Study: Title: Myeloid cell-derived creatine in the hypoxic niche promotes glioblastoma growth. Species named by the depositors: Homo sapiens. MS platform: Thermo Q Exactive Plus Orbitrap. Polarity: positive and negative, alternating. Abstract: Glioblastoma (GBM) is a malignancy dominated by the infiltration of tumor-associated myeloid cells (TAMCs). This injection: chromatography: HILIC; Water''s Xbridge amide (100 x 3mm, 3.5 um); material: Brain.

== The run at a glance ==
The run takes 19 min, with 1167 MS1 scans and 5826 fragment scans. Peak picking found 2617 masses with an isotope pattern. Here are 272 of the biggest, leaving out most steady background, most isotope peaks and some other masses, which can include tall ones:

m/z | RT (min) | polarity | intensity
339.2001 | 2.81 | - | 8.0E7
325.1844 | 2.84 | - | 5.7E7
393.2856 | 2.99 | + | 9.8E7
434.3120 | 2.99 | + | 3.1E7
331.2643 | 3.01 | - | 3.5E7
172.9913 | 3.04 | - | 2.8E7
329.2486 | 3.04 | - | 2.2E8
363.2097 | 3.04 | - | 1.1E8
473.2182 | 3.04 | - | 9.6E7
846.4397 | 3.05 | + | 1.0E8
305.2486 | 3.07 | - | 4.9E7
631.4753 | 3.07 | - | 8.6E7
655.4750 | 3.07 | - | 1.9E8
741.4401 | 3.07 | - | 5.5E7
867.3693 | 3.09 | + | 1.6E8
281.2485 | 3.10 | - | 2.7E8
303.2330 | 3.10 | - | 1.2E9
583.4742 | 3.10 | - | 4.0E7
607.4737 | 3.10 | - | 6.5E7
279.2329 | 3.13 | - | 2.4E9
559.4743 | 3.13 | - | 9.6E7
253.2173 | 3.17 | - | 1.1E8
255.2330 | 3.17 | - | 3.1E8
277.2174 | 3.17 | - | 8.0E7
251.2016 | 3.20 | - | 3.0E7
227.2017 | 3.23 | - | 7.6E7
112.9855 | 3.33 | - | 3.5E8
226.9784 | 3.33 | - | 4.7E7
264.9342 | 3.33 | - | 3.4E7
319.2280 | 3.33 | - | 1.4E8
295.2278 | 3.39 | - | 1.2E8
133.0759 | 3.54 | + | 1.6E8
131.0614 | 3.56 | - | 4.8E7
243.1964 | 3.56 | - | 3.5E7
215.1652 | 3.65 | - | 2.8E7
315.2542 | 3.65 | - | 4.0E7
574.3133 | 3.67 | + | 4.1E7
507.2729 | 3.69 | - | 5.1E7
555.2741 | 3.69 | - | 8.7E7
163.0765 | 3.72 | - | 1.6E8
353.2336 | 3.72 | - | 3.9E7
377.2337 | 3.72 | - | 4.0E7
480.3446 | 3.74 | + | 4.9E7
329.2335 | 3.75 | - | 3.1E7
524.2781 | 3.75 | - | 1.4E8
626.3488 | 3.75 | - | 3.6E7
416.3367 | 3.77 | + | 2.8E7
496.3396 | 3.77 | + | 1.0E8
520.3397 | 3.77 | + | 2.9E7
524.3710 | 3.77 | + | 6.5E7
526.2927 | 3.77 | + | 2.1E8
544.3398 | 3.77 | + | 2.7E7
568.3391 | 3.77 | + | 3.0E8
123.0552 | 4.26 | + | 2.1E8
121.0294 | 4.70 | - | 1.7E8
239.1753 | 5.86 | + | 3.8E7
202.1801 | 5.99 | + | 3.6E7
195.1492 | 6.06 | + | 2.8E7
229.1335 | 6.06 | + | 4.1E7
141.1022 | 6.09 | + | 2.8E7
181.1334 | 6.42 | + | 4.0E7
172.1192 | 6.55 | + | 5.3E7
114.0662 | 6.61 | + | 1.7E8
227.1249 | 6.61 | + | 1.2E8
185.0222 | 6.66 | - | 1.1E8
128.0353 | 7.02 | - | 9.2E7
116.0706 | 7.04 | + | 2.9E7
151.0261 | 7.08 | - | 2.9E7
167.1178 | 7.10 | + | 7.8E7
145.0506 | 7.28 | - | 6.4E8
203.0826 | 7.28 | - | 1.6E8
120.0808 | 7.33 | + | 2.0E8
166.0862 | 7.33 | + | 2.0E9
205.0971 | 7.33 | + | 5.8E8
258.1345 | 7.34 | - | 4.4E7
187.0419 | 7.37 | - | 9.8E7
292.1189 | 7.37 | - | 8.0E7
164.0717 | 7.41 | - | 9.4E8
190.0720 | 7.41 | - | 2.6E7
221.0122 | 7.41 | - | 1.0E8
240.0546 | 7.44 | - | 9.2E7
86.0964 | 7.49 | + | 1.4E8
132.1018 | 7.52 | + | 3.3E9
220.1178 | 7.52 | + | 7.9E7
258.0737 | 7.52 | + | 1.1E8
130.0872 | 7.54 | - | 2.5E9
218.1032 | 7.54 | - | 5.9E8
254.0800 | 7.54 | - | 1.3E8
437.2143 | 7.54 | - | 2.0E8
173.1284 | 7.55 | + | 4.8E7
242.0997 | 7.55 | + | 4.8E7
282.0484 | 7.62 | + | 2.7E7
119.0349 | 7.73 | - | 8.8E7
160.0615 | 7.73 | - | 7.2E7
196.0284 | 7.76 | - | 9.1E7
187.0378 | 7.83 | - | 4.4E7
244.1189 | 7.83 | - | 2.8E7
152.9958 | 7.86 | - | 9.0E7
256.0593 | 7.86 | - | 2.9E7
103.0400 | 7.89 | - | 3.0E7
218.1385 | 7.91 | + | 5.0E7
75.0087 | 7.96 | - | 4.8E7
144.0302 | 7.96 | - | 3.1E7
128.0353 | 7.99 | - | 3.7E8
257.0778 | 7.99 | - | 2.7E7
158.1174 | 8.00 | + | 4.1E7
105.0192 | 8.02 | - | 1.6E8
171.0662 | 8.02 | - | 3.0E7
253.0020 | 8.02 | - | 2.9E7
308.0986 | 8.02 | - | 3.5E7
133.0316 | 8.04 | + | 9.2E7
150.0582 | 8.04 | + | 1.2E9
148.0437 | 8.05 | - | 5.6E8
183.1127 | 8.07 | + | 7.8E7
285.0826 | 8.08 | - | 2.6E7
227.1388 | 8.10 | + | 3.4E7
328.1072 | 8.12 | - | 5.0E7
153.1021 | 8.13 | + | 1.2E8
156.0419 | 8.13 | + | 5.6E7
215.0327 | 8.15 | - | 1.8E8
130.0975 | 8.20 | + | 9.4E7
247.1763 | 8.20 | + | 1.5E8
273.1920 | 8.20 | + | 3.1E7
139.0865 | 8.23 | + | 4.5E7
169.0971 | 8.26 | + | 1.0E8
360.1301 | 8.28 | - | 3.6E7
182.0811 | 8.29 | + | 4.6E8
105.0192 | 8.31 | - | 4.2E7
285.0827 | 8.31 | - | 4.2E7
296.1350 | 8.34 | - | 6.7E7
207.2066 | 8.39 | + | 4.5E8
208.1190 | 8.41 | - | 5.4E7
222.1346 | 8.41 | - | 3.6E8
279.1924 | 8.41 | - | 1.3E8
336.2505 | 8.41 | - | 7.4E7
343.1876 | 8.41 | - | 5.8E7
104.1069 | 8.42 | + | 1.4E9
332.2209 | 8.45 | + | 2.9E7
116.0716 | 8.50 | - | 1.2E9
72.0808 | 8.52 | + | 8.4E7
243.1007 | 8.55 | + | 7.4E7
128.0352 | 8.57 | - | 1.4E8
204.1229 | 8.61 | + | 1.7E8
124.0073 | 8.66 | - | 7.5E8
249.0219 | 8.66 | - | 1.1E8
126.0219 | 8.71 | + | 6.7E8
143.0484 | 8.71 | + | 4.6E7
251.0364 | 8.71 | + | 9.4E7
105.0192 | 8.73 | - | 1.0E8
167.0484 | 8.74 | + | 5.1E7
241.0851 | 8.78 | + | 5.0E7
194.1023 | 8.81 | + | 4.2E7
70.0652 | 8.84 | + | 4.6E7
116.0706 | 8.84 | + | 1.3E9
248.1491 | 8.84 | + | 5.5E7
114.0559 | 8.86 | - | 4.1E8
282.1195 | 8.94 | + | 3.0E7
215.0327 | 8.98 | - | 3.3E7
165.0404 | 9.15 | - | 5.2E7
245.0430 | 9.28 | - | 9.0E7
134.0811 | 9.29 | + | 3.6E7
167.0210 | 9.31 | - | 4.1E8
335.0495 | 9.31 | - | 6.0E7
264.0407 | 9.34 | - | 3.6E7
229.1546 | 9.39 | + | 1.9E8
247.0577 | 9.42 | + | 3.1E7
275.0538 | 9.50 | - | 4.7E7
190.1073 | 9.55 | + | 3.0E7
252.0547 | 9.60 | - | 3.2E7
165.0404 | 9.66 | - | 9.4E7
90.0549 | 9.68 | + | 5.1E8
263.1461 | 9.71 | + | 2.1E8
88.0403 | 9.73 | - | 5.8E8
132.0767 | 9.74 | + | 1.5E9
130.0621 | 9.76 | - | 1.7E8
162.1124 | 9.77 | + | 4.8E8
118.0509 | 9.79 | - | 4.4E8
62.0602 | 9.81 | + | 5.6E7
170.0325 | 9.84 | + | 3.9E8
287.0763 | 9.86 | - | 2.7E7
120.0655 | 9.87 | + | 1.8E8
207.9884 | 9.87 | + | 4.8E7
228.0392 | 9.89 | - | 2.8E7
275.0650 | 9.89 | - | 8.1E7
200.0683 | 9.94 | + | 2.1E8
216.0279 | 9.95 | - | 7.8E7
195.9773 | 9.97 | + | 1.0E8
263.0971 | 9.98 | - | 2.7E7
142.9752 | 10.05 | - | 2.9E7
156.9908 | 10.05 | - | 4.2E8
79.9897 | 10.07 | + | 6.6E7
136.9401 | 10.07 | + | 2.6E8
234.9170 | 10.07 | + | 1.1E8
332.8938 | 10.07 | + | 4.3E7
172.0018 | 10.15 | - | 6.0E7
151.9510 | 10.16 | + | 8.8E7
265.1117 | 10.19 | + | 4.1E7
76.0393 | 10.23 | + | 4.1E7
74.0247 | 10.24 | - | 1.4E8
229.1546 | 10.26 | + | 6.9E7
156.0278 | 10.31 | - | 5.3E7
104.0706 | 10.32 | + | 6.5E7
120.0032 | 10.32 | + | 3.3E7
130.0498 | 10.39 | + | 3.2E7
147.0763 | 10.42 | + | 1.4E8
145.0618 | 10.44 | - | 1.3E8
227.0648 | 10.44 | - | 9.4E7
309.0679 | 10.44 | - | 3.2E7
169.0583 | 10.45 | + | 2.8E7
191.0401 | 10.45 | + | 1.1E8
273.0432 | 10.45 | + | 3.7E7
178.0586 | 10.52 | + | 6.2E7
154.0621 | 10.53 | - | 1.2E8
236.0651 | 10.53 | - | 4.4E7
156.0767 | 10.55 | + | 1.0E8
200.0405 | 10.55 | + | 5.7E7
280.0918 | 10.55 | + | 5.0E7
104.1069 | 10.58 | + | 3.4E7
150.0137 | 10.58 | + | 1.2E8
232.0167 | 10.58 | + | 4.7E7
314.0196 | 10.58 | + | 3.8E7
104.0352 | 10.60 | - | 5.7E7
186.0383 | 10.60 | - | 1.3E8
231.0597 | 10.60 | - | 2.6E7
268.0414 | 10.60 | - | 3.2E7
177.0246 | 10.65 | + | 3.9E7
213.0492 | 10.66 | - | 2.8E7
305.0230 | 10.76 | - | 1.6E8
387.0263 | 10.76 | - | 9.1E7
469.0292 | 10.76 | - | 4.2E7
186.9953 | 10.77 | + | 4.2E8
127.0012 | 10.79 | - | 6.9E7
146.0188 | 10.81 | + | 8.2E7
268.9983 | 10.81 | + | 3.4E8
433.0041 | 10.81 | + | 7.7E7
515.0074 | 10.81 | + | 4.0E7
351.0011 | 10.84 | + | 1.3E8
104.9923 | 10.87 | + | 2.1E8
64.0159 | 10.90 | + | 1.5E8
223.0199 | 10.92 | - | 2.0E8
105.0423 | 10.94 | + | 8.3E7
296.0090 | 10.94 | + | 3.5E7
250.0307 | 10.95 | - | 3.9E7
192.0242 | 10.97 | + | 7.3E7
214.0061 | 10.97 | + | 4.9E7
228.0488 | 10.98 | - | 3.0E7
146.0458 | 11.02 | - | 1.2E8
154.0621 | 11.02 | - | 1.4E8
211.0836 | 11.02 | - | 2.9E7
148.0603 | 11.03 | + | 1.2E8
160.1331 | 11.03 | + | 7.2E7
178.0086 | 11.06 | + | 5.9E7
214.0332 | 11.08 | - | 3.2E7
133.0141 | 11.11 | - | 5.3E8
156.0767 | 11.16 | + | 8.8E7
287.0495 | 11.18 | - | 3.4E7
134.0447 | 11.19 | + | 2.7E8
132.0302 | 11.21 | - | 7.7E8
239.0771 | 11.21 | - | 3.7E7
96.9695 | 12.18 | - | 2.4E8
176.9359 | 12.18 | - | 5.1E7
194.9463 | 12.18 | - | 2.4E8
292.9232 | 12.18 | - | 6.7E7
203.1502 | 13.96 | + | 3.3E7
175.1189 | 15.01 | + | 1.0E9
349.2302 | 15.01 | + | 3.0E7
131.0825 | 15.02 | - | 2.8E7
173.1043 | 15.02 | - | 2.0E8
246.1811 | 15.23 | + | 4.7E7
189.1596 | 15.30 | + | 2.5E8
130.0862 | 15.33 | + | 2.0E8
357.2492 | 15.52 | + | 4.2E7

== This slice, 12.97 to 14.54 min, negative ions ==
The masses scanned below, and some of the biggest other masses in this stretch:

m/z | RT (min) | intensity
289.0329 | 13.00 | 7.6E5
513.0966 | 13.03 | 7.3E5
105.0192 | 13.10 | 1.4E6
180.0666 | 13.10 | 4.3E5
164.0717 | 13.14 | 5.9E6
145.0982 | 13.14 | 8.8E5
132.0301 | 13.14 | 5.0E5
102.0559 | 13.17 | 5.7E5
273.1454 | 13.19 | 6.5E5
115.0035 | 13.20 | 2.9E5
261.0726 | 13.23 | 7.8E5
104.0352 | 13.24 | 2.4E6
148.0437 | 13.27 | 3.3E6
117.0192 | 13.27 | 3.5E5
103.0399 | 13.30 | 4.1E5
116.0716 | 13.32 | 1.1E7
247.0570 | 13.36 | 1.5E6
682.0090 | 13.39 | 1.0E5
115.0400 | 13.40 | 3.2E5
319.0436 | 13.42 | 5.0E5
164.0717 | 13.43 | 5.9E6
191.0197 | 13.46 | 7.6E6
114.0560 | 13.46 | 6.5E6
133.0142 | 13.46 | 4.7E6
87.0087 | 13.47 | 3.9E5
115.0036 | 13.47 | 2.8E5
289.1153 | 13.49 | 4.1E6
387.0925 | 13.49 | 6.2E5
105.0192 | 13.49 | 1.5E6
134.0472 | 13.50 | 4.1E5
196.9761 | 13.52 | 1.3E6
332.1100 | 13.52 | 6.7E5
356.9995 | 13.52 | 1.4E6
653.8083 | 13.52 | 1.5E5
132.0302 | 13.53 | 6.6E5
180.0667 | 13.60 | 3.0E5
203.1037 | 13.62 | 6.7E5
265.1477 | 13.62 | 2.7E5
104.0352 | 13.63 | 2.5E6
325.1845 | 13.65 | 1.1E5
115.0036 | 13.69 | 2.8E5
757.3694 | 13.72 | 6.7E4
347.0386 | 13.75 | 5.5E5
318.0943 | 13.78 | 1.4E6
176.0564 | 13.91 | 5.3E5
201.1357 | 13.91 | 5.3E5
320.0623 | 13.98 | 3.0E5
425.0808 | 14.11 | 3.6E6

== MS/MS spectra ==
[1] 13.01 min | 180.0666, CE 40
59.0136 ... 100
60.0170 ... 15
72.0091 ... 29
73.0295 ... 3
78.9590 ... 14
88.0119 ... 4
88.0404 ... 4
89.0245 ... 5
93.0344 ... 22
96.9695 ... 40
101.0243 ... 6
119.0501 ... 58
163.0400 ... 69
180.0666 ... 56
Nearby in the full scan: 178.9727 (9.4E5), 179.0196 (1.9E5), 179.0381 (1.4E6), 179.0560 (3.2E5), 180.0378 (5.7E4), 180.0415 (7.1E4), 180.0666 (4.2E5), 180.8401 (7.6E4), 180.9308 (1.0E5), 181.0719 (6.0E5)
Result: Level 4: C9H11NO3 | [M-H]-.
Fragment ions:
- 59.0136 C2H3O2-
- 72.0091 C2H2NO2-
- 88.0404 C3H6NO2-
- 89.0245 C3H5O3-
- 93.0344 C6H5O-
- 101.0243 C4H5O3-
- 119.0501 C8H7O-
- 163.0400 C9H7O3-
- 180.0666 C9H10NO3- (precursor)

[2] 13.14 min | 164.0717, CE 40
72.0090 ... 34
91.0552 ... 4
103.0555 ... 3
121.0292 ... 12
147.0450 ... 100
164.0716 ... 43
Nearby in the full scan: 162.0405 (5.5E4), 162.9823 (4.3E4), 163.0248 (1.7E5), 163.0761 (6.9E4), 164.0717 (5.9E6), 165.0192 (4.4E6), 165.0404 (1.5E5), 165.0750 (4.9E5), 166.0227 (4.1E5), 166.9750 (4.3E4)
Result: [M-H]- of C9H11NO2; best candidate, uncertain: Phenylalanine, NC(Cc1ccccc1)C(=O)O. Estimated probability 0.66. Likely class: Carboxylic acids and derivatives.
Fragment ions:
- 72.0090 C2H2NO2-
- 121.0292 C7H5O2-
- 147.0450 C9H7O2-
- 164.0716 C9H10NO2- (precursor)
Ranked candidates for C9H11NO2 [M-H]-:
- Phenylalanine, NC(Cc1ccccc1)C(=O)O (0.66)
- other (0.34)

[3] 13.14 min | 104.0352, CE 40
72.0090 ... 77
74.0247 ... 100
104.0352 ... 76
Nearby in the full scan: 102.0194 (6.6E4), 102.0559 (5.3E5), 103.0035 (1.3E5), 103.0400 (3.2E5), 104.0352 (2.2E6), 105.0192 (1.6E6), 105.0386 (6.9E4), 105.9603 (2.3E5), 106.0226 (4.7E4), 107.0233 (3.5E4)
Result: [M-H]- of C3H7NO3; a weak lead is SERINE, NC(CO)C(=O)O or something close to it. Estimated probability 0.52. Likely class: Carboxylic acids and derivatives.
Fragment ions:
- 72.0090 C2H2NO2-
- 74.0247 C2H4NO2-
- 104.0352 C3H6NO3- (precursor)
Ranked candidates for C3H7NO3 [M-H]-:
- SERINE, NC(CO)C(=O)O (0.48)
- 2,3-dihydroxypropanamide, NC(=O)C(O)CO (0.10)
- other (0.42)

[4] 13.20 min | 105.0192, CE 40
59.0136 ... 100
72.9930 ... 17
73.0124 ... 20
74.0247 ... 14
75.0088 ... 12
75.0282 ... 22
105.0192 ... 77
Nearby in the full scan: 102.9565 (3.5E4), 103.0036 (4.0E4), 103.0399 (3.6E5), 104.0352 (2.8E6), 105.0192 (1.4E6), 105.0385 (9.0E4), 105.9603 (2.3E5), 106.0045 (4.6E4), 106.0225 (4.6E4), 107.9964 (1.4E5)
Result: Ion formula C3H5O4-; adduct and structure open. Estimated probability 1.00.
Fragment ions:
- 59.0136 C2H3O2-
- 72.9930 C2HO3-
- 75.0088 C2H3O3-
- 105.0192 C3H5O4- (precursor)

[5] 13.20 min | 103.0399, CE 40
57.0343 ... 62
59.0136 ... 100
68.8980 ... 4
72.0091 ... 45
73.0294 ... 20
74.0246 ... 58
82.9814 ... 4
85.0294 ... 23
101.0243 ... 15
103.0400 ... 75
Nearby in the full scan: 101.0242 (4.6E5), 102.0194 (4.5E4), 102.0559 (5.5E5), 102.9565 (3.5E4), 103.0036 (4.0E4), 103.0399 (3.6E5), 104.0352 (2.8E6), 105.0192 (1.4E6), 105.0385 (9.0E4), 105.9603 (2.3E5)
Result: Ion formula C4H7O3-; adduct and structure open. Estimated probability 1.00.
Fragment ions:
- 57.0343 C3H5O-
- 59.0136 C2H3O2-
- 73.0294 C3H5O2-
- 85.0294 C4H5O2-
- 103.0400 C4H7O3- (precursor)

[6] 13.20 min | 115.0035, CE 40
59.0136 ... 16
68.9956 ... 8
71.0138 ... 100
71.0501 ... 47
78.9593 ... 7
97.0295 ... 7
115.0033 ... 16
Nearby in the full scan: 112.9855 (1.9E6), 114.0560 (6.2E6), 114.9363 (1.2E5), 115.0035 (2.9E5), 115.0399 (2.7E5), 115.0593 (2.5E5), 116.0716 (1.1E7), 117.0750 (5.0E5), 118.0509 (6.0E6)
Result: Ion formula C4H3O4-; adduct and structure open. Estimated probability 1.00.
Fragment ions:
- 59.0136 C2H3O2-
- 71.0138 C3H3O2-
- 115.0033 C4H3O4- (precursor)

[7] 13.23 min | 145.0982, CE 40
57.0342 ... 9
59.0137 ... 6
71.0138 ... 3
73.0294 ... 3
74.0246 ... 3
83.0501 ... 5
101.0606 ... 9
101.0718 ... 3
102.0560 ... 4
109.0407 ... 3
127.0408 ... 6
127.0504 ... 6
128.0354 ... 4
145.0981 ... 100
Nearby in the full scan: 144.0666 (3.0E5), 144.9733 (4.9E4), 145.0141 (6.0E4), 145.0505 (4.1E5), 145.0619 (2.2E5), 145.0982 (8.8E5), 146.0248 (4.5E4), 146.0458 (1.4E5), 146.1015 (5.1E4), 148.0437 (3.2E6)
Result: Ion formula C6H13N2O2-; adduct and structure open. Estimated probability 0.99.
Fragment ions:
- 57.0342 C3H5O-
- 59.0137 C2H3O2-
- 71.0138 C3H3O2-
- 73.0294 C3H5O2-
- 74.0246 C2H4NO2-
- 83.0501 C5H7O-
- 101.0606 C5H9O2-
- 101.0718 C4H9N2O-
- 102.0560 C4H8NO2-
- 145.0981 C6H13N2O2- (precursor)

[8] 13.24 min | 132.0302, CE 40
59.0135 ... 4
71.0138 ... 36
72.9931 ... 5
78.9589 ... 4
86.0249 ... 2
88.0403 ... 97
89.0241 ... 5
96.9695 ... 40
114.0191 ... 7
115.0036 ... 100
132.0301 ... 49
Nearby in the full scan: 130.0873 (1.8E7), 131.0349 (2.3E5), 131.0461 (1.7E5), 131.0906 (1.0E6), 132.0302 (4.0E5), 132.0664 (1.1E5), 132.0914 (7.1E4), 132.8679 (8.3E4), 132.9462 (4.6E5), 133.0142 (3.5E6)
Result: Best ion formula, uncertain: C4H6NO4-. This spectrum alone may not be enough to confirm it. Estimated probability 0.77.
Fragment ions:
- 59.0135 C2H3O2-
- 71.0138 C3H3O2-
- 72.9931 C2HO3-
- 88.0403 C3H6NO2-
- 89.0241 C3H5O3-
- 114.0191 C4H4NO3-
- 115.0036 C4H3O4-
- 132.0301 C4H6NO4- (precursor)

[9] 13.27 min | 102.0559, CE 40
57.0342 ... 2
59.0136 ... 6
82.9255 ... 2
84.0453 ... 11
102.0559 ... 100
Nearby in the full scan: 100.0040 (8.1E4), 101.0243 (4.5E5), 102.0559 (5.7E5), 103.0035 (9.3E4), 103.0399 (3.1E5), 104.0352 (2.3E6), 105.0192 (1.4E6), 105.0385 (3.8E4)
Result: Ion C4H8NO2-, likely [M-H]- of C4H9NO2; structure open. Estimated probability 0.97.
Fragment ions:
- 57.0342 C3H5O-
- 59.0136 C2H3O2-
- 84.0453 C4H6NO-
- 102.0559 C4H8NO2- (precursor)
Ranked candidates for C4H9NO2 [M-H]-:
- gamma-Aminobutyric acid, NCCCC(=O)O (0.14)
- 3-amino-3-hydroxybutan-2-one, CC(=O)C(C)(N)O (0.03)
- other (0.83)

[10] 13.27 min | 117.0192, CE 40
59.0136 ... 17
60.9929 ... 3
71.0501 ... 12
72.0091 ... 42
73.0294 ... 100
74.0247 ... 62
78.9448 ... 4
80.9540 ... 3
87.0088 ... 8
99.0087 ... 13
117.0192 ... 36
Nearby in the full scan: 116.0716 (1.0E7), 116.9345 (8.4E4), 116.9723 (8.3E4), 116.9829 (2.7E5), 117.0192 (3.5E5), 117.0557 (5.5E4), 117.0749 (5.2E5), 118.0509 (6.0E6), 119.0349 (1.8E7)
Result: Ion formula C4H5O4-; adduct and structure open. Estimated probability 1.00.
Fragment ions:
- 59.0136 C2H3O2-
- 73.0294 C3H5O2-
- 87.0088 C3H3O3-
- 99.0087 C4H3O3-
- 117.0192 C4H5O4- (precursor)

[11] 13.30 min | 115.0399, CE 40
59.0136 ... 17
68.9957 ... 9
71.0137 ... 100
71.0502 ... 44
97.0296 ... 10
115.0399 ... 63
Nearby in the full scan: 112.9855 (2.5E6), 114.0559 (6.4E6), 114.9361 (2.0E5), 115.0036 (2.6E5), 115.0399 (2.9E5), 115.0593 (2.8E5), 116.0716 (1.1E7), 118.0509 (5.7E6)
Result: Ion formula C5H7O3-; adduct and structure open. Estimated probability 1.00.
Fragment ions:
- 59.0136 C2H3O2-
- 71.0137 C3H3O2-
- 71.0502 C4H7O-
- 97.0296 C5H5O2-
- 115.0399 C5H7O3- (precursor)

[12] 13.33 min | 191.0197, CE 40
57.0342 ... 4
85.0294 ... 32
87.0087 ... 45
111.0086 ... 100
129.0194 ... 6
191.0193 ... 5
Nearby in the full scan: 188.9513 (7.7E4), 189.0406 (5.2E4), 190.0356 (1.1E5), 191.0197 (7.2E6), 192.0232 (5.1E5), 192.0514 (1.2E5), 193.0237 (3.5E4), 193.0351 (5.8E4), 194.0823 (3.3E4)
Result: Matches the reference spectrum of Citric acid. Formula C6H8O7, ion [M-H]-, structure C(C(=O)O)C(O)(CC(=O)O)C(=O)O.
Fragment ions:
- 57.0342 C3H5O-
- 85.0294 C4H5O2-
- 87.0087 C3H3O3-
- 111.0086 C5H3O3-
- 129.0194 C5H5O4-
- 191.0193 C6H7O7- (precursor)

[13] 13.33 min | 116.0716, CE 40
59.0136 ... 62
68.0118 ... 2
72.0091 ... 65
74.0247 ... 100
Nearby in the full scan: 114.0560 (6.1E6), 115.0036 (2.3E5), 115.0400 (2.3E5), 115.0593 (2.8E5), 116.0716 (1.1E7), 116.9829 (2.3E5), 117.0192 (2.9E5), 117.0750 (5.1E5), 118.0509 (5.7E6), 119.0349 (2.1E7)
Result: Ion formula C5H10NO2-; adduct and structure open. Estimated probability 1.00. Likely class: Carboxylic acids and derivatives.
Fragment ions:
- 59.0136 C2H3O2-
- 72.0091 C2H2NO2-
- 74.0247 C2H4NO2-

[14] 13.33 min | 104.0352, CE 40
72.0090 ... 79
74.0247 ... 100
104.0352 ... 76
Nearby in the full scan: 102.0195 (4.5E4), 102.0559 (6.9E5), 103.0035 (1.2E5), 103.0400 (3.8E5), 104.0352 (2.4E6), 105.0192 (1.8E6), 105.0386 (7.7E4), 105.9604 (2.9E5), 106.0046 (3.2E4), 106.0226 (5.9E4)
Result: Ion C3H6NO3-, likely [M-H]- of C3H7NO3; structure open. Estimated probability 0.91. Likely class: Carboxylic acids and derivatives. A better scan would help confirm this.
Fragment ions:
- 72.0090 C2H2NO2-
- 74.0247 C2H4NO2-
- 104.0352 C3H6NO3- (precursor)
Ranked candidates for C3H7NO3 [M-H]-:
- SERINE, NC(CO)C(=O)O (0.43)
- 2,3-dihydroxypropanamide, NC(=O)C(O)CO (0.09)
- other (0.48)

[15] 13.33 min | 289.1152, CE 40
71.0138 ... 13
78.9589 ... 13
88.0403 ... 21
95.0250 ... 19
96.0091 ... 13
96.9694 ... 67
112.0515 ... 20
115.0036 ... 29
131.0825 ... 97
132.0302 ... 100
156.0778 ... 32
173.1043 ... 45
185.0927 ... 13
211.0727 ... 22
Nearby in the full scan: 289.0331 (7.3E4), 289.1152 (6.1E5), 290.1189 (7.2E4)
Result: Ion formula C10H17N4O6-; adduct and structure open. Estimated probability 1.00. Likely class: Carboxylic acids and derivatives.
Fragment ions:
- 71.0138 C3H3O2-
- 88.0403 C3H6NO2-
- 95.0250 C4H3N2O-
- 96.0091 C4H2NO2-
- 112.0515 C4H6N3O-
- 115.0036 C4H3O4-
- 131.0825 C5H11N2O2-
- 132.0302 C4H6NO4-
- 156.0778 C6H10N3O2-
- 173.1043 C6H13N4O2-
- 185.0927 C8H13N2O3-
- 211.0727 C9H11N2O4-

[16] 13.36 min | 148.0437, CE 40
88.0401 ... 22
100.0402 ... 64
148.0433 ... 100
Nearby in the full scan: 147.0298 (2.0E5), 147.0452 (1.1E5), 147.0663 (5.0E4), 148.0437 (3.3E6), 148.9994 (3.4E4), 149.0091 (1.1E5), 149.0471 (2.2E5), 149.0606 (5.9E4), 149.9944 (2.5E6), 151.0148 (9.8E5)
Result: Ion C5H10NO2S-, likely [M-H]- of C5H11NO2S; structure open. Estimated probability 0.98.
Fragment ions:
- 88.0401 C3H6NO2-
- 100.0402 C4H6NO2-
- 148.0433 C5H10NO2S- (precursor)

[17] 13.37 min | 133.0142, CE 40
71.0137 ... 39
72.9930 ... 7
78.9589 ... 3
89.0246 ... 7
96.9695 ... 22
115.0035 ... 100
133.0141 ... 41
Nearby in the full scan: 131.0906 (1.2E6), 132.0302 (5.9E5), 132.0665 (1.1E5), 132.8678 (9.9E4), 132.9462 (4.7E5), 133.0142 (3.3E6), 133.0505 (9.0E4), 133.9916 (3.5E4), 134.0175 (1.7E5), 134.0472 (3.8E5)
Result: Ion formula C4H5O5-; adduct and structure open. Estimated probability 1.00.
Fragment ions:
- 71.0137 C3H3O2-
- 72.9930 C2HO3-
- 89.0246 C3H5O3-
- 115.0035 C4H3O4-
- 133.0141 C4H5O5- (precursor)

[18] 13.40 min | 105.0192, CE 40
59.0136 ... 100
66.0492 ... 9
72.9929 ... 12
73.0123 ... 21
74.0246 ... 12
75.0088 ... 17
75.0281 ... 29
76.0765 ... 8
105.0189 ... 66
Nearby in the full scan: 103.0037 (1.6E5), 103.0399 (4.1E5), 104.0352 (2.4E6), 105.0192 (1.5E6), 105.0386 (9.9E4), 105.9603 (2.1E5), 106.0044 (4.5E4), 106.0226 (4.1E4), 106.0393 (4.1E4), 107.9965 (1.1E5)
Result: Ion formula C3H5O4-; adduct and structure open. A better scan would help confirm this. Estimated probability 0.98.
Fragment ions:
- 59.0136 C2H3O2-
- 72.9929 C2HO3-
- 75.0088 C2H3O3-
- 105.0189 C3H5O4- (precursor)

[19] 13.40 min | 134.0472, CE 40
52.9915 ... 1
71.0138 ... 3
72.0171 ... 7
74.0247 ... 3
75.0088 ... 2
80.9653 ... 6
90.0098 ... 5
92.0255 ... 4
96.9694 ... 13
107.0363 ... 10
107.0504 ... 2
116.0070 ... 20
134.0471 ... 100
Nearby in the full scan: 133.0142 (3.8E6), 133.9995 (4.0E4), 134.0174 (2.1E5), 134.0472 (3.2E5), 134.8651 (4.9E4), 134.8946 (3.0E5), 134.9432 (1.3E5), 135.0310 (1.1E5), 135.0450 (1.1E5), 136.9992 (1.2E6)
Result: Ion formula C5H4N5-; adduct and structure open.

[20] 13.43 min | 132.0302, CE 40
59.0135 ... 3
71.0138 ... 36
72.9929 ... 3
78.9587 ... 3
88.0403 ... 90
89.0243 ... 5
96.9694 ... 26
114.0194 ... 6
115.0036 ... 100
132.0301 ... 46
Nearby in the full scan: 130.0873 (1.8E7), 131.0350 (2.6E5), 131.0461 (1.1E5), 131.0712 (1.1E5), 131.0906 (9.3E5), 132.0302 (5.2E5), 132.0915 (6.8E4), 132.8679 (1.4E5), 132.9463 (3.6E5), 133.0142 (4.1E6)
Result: Best ion formula, uncertain: C4H6NO4-. This spectrum alone may not be enough to confirm it. Estimated probability 0.77.
Fragment ions:
- 71.0138 C3H3O2-
- 88.0403 C3H6NO2-
- 89.0243 C3H5O3-
- 114.0194 C4H4NO3-
- 115.0036 C4H3O4-
- 132.0301 C4H6NO4- (precursor)

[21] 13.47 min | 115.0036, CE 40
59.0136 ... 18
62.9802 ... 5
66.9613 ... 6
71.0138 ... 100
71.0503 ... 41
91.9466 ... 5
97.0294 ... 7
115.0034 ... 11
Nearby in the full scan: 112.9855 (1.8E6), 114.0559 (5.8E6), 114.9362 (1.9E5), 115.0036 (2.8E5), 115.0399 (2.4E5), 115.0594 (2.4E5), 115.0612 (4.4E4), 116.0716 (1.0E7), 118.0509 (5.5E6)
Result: Ion formula C4H3O4-; adduct and structure open. A better scan would help confirm this. Estimated probability 0.98. The spectrum may be mixed.
Fragment ions:
- 59.0136 C2H3O2-
- 71.0138 C3H3O2-
- 115.0034 C4H3O4- (precursor)

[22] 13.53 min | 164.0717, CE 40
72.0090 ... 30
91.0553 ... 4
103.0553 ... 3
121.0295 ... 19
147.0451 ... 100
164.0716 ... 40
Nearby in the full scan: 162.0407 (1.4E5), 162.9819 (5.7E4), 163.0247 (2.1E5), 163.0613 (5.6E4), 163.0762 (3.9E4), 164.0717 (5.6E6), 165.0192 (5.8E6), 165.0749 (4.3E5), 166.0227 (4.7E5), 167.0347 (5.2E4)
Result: [M-H]- of C9H11NO2; best candidate, uncertain: Phenylalanine, NC(Cc1ccccc1)C(=O)O. Estimated probability 0.66. Likely class: Carboxylic acids and derivatives.
Fragment ions:
- 72.0090 C2H2NO2-
- 121.0295 C7H5O2-
- 147.0451 C9H7O2-
- 164.0716 C9H10NO2- (precursor)
Ranked candidates for C9H11NO2 [M-H]-:
- Phenylalanine, NC(Cc1ccccc1)C(=O)O (0.66)
- other (0.34)

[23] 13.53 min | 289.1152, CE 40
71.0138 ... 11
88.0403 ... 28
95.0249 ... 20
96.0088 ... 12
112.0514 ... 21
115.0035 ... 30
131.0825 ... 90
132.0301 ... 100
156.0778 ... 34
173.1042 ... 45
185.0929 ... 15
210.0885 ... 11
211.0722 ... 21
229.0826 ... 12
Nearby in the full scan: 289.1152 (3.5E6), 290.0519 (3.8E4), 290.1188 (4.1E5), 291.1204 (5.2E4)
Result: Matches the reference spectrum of Argininosuccinic acid. Formula C10H18N4O6, ion [M-H]-, structure N=C(NCCCC(N)C(=O)O)NC(CC(=O)O)C(=O)O. Belongs to Carboxylic acids and derivatives.
Fragment ions:
- 88.0403 C3H6NO2-
- 115.0035 C4H3O4- (piece *C(CC(=O)O)C(=O)O)
- 131.0825 C5H11N2O2- (piece *NCCCC(N)C(=O)O)
- 132.0301 C4H6NO4- (piece *NC(CC(=O)O)C(=O)O)
- 156.0778 C6H10N3O2- (piece *C(=N)NCCCC(N)C(=O)O)
- 173.1042 C6H13N4O2- (piece *NC(=N)NCCCC(N)C(=O)O)
- 185.0929 C8H13N2O3-
- 210.0885 C9H12N3O3-
- 211.0722 C9H11N2O4-
- 229.0826 C9H13N2O5-

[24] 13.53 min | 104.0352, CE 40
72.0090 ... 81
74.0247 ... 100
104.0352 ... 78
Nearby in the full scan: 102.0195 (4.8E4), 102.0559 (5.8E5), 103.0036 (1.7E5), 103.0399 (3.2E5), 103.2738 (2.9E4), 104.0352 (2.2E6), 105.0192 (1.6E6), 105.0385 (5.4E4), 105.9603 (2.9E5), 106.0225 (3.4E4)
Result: [M-H]- of C3H7NO3; a weak lead is SERINE, NC(CO)C(=O)O or something close to it. Estimated probability 0.62. Likely class: Carboxylic acids and derivatives.
Fragment ions:
- 72.0090 C2H2NO2-
- 74.0247 C2H4NO2-
- 104.0352 C3H6NO3- (precursor)
Ranked candidates for C3H7NO3 [M-H]-:
- SERINE, NC(CO)C(=O)O (0.44)
- other (0.56)

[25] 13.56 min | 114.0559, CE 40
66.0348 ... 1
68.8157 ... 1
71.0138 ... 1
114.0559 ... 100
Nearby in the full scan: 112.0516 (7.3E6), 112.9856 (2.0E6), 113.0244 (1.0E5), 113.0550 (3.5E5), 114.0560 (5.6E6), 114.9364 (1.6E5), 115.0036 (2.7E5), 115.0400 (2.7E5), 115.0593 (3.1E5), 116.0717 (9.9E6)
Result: Ion C5H8NO2-, likely [M-H]- of C5H9NO2; structure open. Estimated probability 0.99.
Fragment ions:
- 66.0348 C4H4N-
- 71.0138 C3H3O2-
- 114.0559 C5H8NO2- (precursor)
Ranked candidates for C5H9NO2 [M-H]-:
- Proline, O=C(O)C1CCCN1 (0.14)
- 4-methylazetidine-2-carboxylic acid, CC1CC(C(=O)O)N1 (0.11)
- 3-aminocyclobutane-1-carboxylic acid, NC1CC(C(=O)O)C1 (0.08)
- 1-methylazetidine-2-carboxylic acid, CN1CCC1C(=O)O (0.04)
- 2-(ethenylamino)propanoic acid, C=CNC(C)C(=O)O (0.04)
- other (0.59)

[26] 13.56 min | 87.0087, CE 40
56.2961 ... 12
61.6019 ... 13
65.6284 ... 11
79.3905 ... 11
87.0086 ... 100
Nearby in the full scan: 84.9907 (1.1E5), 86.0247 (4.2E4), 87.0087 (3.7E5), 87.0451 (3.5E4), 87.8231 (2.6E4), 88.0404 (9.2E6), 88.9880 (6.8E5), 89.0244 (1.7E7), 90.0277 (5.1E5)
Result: Best ion formula, uncertain: C3H3O3-. Another ion of the same compound would help confirm this.

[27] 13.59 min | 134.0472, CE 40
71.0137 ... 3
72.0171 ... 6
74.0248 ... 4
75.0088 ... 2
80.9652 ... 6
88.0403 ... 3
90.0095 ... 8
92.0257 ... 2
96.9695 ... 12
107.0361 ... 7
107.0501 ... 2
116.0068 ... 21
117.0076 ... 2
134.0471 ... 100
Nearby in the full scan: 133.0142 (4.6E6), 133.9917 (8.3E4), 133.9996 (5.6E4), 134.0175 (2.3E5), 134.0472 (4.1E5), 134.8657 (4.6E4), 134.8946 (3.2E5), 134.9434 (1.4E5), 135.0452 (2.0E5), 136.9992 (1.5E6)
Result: Ion formula C5H4N5-; adduct and structure open.

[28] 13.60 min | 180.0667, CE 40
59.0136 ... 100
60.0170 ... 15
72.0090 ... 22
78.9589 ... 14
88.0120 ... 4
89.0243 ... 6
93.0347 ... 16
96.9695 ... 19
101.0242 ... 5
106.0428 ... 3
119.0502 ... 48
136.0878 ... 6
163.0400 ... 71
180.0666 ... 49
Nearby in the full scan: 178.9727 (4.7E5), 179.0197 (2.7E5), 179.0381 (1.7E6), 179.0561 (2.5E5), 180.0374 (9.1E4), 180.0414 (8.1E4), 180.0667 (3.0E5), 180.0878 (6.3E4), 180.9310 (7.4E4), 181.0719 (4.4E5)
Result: Best formula C9H11NO3 as [M-H]-; not identified further.
Fragment ions:
- 59.0136 C2H3O2-
- 72.0090 C2H2NO2-
- 89.0243 C3H5O3-
- 93.0347 C6H5O-
- 101.0242 C4H5O3-
- 119.0502 C8H7O-
- 163.0400 C9H7O3-
- 180.0666 C9H10NO3- (precursor)

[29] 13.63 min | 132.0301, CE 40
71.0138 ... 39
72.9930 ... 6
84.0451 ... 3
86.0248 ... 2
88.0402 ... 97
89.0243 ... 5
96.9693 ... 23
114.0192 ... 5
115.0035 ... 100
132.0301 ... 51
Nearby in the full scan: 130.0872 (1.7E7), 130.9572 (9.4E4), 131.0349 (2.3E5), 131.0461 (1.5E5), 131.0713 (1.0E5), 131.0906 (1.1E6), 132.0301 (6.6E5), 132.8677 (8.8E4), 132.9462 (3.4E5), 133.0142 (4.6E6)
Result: Best ion formula, uncertain: C4H6NO4-. This spectrum alone may not be enough to confirm it. Estimated probability 0.77.
Fragment ions:
- 71.0138 C3H3O2-
- 72.9930 C2HO3-
- 88.0402 C3H6NO2-
- 89.0243 C3H5O3-
- 114.0192 C4H4NO3-
- 115.0035 C4H3O4-
- 132.0301 C4H6NO4- (precursor)

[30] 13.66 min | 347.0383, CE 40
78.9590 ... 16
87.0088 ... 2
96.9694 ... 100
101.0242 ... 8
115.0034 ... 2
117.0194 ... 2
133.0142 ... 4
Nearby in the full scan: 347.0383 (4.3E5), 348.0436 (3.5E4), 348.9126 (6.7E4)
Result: Best formula C9H17O12P as [M-H]-; not identified further.
Fragment ions:
- 78.9590 O3P-
- 96.9694 H2O4P-
- 101.0242 C4H5O3-

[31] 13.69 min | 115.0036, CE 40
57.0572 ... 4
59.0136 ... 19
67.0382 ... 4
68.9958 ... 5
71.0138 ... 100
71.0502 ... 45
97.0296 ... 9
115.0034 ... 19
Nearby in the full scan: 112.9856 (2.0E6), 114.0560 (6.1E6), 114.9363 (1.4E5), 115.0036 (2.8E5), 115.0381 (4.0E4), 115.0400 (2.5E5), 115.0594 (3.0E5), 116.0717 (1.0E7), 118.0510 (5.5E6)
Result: Ion formula C4H3O4-; adduct and structure open. A better scan would help confirm this. Estimated probability 0.98. The spectrum may be mixed.
Fragment ions:
- 59.0136 C2H3O2-
- 71.0138 C3H3O2-
- 115.0034 C4H3O4- (precursor)

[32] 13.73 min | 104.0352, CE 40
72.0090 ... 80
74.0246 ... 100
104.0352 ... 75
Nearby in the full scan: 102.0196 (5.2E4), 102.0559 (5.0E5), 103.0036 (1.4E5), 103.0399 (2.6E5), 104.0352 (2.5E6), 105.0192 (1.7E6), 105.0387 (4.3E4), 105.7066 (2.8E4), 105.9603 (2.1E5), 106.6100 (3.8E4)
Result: [M-H]- of C3H7NO3; a weak lead is SERINE, NC(CO)C(=O)O or something close to it. Estimated probability 0.62. Likely class: Carboxylic acids and derivatives.
Fragment ions:
- 72.0090 C2H2NO2-
- 74.0246 C2H4NO2-
- 104.0352 C3H6NO3- (precursor)
Ranked candidates for C3H7NO3 [M-H]-:
- SERINE, NC(CO)C(=O)O (0.44)
- other (0.56)

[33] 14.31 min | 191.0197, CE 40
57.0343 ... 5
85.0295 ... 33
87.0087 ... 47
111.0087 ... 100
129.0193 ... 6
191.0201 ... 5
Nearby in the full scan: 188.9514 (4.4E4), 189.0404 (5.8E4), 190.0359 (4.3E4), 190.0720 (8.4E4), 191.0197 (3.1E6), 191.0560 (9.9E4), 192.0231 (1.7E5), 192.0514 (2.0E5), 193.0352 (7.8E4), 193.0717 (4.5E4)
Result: [M-H]-, C6H8O7, O=C(O)CC(O)(CC(=O)O)C(=O)O, Citric acid [level 2].
Fragment ions:
- 57.0343 C3H5O-
- 85.0295 C4H5O2-
- 87.0087 C3H3O3-
- 111.0087 C5H3O3-
- 129.0193 C5H5O4-
- 191.0201 C6H7O7- (precursor)

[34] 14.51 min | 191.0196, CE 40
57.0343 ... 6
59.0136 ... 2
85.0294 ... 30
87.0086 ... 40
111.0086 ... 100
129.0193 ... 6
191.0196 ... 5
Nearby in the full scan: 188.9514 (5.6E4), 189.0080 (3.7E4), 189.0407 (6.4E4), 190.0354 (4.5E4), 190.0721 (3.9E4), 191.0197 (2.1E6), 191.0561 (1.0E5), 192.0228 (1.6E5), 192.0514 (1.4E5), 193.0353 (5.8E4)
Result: C6H8O7, seen as [M-H]-. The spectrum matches Citric acid, O=C(O)CC(O)(CC(=O)O)C(=O)O (MSI level 2). Compound class: Organic acids and derivatives > Carboxylic acids and derivatives.
Fragment ions:
- 57.0343 C3H5O-
- 85.0294 C4H5O2-
- 87.0086 C3H3O3-
- 111.0086 C5H3O3-
- 129.0193 C5H5O4-
- 191.0196 C6H7O7- (precursor)

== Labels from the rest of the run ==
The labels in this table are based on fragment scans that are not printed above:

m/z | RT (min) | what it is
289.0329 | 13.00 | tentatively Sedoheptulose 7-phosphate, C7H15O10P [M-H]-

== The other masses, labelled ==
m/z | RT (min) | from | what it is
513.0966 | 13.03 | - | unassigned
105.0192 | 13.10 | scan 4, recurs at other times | C3H5O4- (perhaps background, or a peak's tail)
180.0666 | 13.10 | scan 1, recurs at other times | probably C9H11NO3 [M-H]- (perhaps background, or a peak's tail)
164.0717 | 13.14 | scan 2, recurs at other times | tentatively Phenylalanine, C9H11NO2 [M-H]- (perhaps background, or a peak's tail)
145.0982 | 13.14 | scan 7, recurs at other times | C6H13N2O2- (perhaps background, or a peak's tail)
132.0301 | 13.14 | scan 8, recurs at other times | tentatively C4H6NO4- (perhaps background, or a peak's tail)
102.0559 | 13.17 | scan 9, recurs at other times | probably C4H9NO2 [M-H]- (perhaps background, or a peak's tail)
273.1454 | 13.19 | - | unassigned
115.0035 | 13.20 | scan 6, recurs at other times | C4H3O4- (perhaps background, or a peak's tail)
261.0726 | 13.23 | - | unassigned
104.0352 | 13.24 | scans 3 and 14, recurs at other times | tentatively SERINE or an isomer, C3H7NO3 [M-H]- (perhaps background, or a peak's tail)
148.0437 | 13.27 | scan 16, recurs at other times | probably C5H11NO2S [M-H]- (perhaps background, or a peak's tail)
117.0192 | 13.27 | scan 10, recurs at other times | C4H5O4- (perhaps background, or a peak's tail)
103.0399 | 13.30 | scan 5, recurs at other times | C4H7O3- (perhaps background, or a peak's tail)
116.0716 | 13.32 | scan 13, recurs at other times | C5H10NO2- (perhaps background, or a peak's tail)
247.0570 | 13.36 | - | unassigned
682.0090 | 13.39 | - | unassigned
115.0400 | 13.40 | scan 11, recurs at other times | C5H7O3- (perhaps background, or a peak's tail)
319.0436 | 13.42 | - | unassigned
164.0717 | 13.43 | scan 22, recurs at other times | tentatively Phenylalanine, C9H11NO2 [M-H]- (perhaps background, or a peak's tail)
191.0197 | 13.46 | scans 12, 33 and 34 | putatively Citric acid, C6H8O7 [M-H]-
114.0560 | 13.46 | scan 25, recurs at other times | probably C5H9NO2 [M-H]- (perhaps background, or a peak's tail)
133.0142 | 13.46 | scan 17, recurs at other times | C4H5O5- (perhaps background, or a peak's tail)
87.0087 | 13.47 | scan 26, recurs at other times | tentatively C3H3O3- (perhaps background, or a peak's tail)
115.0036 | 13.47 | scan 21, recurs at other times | probably C4H3O4- (the spectrum may be mixed) (perhaps background, or a peak's tail)
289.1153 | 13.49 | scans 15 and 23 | putatively Argininosuccinic acid, C10H18N4O6 [M-H]-
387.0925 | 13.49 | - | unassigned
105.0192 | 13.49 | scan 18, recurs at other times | probably C3H5O4- (perhaps background, or a peak's tail)
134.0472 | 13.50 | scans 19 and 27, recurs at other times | probably C5H4N5- (perhaps background, or a peak's tail)
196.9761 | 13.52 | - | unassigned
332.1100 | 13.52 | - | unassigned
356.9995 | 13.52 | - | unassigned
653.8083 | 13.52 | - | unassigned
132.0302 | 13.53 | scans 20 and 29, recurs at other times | tentatively C4H6NO4- (perhaps background, or a peak's tail)
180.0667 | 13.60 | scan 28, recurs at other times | probably C9H11NO3 [M-H]- (perhaps background, or a peak's tail)
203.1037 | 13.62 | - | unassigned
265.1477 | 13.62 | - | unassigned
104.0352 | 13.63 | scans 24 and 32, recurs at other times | tentatively SERINE or an isomer, C3H7NO3 [M-H]- (perhaps background, or a peak's tail)
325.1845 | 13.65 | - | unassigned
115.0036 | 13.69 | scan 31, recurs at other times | probably C4H3O4- (the spectrum may be mixed) (perhaps background, or a peak's tail)
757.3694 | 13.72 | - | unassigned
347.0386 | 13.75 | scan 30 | probably C9H17O12P [M-H]-
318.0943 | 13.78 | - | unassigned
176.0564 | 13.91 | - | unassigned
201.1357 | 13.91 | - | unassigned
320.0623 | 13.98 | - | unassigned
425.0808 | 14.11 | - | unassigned